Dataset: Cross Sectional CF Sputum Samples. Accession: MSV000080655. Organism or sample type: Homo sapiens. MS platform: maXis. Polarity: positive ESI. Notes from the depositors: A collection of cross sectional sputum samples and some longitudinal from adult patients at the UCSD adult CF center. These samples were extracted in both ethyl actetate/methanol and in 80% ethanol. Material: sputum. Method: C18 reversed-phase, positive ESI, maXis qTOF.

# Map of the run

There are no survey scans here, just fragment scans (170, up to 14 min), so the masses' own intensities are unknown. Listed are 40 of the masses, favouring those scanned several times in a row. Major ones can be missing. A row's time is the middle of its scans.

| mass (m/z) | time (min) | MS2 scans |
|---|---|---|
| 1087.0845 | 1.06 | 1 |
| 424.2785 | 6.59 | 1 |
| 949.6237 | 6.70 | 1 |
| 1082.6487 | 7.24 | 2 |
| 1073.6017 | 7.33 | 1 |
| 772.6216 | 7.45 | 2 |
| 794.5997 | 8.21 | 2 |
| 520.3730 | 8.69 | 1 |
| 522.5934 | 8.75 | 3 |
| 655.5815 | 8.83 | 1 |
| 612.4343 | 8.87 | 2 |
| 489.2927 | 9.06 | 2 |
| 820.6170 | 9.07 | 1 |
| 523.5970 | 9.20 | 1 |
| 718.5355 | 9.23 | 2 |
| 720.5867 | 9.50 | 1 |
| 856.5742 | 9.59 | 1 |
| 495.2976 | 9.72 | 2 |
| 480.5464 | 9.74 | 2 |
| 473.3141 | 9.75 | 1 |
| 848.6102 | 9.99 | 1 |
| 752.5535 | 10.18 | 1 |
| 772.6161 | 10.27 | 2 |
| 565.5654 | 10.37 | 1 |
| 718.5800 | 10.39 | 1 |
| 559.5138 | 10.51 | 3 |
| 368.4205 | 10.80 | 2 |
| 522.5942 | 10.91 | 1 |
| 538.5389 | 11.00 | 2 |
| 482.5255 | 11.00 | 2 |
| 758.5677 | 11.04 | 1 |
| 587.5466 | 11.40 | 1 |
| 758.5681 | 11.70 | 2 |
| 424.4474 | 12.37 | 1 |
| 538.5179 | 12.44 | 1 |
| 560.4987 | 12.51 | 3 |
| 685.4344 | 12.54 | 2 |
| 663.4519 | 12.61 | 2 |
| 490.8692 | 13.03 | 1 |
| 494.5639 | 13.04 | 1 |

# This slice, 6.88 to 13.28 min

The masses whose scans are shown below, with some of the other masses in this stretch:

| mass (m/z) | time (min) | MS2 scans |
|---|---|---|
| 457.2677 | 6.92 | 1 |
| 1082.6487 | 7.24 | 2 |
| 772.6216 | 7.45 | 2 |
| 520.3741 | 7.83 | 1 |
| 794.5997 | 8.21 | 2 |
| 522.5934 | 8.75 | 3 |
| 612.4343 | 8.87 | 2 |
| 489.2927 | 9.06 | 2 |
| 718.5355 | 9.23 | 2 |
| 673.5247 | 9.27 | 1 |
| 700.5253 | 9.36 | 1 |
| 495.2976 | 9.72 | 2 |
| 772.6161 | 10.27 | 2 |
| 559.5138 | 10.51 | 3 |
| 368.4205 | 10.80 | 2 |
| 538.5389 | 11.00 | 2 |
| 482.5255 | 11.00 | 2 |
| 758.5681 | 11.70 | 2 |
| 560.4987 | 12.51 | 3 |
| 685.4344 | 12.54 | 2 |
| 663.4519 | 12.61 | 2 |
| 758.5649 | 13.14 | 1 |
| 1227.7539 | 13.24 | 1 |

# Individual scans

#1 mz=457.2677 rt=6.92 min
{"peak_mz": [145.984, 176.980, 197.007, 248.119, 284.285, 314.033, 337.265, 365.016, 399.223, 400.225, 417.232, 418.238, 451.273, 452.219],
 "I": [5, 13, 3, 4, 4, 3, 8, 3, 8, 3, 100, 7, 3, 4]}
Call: Tentative composition C22H43NaO6P+. This ion alone may not settle the call. Much of the strong signal is not assigned to this ion.

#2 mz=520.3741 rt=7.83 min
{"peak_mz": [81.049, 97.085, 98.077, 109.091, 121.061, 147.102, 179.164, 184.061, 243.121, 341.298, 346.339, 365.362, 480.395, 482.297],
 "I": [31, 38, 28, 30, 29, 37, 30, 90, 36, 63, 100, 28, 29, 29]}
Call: Unassigned.

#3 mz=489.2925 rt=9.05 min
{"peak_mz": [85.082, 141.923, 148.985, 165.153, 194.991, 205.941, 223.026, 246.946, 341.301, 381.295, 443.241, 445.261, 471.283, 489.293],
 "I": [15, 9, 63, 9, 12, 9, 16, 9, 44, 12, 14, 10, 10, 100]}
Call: Mass differences fit H2O to 471.283.

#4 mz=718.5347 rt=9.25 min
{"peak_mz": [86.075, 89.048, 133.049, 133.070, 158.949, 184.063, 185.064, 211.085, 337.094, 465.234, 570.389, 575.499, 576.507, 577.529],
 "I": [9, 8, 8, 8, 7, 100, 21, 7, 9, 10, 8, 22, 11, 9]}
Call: Tentative composition C39H77NO8P+. This scan alone may not settle the call. Much of the strong signal is not assigned to this ion.

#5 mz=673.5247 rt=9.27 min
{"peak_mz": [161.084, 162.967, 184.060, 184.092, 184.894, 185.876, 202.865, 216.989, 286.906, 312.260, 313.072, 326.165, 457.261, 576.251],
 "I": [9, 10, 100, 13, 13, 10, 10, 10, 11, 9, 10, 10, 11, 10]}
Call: Tentative composition C37H74N2O6P+. This scan alone may not settle the call.

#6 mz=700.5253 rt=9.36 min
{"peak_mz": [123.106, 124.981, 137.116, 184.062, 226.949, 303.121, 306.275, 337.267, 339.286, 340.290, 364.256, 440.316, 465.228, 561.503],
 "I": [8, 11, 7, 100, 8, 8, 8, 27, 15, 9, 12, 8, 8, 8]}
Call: Tentative composition C39H75NO7P+. This scan alone may not settle the call.

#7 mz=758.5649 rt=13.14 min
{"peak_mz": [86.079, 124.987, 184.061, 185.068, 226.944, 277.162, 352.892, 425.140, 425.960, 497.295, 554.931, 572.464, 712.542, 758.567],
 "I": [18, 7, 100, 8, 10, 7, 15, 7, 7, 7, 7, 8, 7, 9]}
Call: A weak lead: PC 34:2, C42H80NO8P, [M+H]+. This scan alone may not settle the call.

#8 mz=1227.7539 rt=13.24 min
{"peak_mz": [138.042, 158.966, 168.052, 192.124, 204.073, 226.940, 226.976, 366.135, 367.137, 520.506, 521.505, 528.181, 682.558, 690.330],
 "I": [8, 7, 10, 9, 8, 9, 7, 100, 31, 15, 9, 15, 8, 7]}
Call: Ion C60H111N2O23+, likely [M+H]+ of C60H110N2O23; structure open. Likely class: Sphingolipids.
Assigned peaks: 168.052 C7H8N2O3+•; 192.124 C8H18NO4+; 366.135 C21H20NO5+
Candidates for C60H110N2O23 [M+H]+, with the chance of each: 14% Gb4Cer d18:1/16:0, CCCCCCCCCCCCCC=CC(O)C(COC1OC(CO)C(OC2OC(CO)C(OC3OC(CO)C(O)C(OC4OC(CO)C(O)C(O)C4NC(C)=O)C3O)C(O)C2O)C(O)C1O)NC(=O)CCCCCCCCCCCCCCC; 13% GA1 d18:1/16:0, CCCCCCCCCCCCCC=CC(O)C(COC1OC(CO)C(OC2OC(CO)C(OC3OC(CO)C(O)C(OC4OC(CO)C(O)C(O)C4O)C3NC(C)=O)C(O)C2O)C(O)C1O)NC(=O)CCCCCCCCCCCCCCC; 12% Gb4Cer d18:0/16:1, CCCCCCC=CCCCCCCCC(=O)NC(COC1OC(CO)C(OC2OC(CO)C(OC3OC(CO)C(O)C(OC4OC(CO)C(O)C(O)C4NC(C)=O)C3O)C(O)C2O)C(O)C1O)C(O)CCCCCCCCCCCCCCC; 5% GA1 d20:1/14:0, CCCCCCCCCCCCCCCC=CC(O)C(COC1OC(CO)C(OC2OC(CO)C(OC3OC(CO)C(O)C(OC4OC(CO)C(O)C(O)C4O)C3NC(C)=O)C(O)C2O)C(O)C1O)NC(=O)CCCCCCCCCCCCC; 56% not listed

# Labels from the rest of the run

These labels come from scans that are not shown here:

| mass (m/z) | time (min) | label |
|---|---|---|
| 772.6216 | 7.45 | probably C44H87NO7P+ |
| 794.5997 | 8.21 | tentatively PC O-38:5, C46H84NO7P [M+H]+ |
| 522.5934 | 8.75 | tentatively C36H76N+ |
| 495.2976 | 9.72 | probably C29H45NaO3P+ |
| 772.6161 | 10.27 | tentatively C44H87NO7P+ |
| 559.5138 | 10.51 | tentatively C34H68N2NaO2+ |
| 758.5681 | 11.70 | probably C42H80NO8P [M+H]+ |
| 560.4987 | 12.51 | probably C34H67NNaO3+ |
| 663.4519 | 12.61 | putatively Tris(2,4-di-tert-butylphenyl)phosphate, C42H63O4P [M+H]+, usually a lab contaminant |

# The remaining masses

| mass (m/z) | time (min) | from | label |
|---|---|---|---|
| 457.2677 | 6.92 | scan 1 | tentatively C22H43NaO6P+ (the spectrum may be mixed) |
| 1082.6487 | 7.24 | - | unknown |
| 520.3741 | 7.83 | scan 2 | unknown |
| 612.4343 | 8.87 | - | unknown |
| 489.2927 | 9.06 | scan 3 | unknown |
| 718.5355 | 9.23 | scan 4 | tentatively C39H77NO8P+ (the spectrum may be mixed) |
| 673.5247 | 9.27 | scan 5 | tentatively C37H74N2O6P+ |
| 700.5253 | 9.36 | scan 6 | tentatively C39H75NO7P+ |
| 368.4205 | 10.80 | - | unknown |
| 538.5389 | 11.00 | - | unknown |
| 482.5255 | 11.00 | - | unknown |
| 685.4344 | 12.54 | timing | probably [M+Na]+ of the molecule that gives 663.4519 (putatively Tris(2,4-di-tert-butylphenyl)phosphate), usually a lab contaminant |
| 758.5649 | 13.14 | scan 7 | tentatively PC 34:2, C42H80NO8P [M+H]+ |
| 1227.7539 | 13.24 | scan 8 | probably C60H110N2O23 [M+H]+ |

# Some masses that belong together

- At 12.61 min, 2 masses probably come from one molecule, putatively Tris(2,4-di-tert-butylphenyl)phosphate (C42H63O4P), usually a lab contaminant: 663.4519 [M+H]+ and 685.4344 [M+Na]+.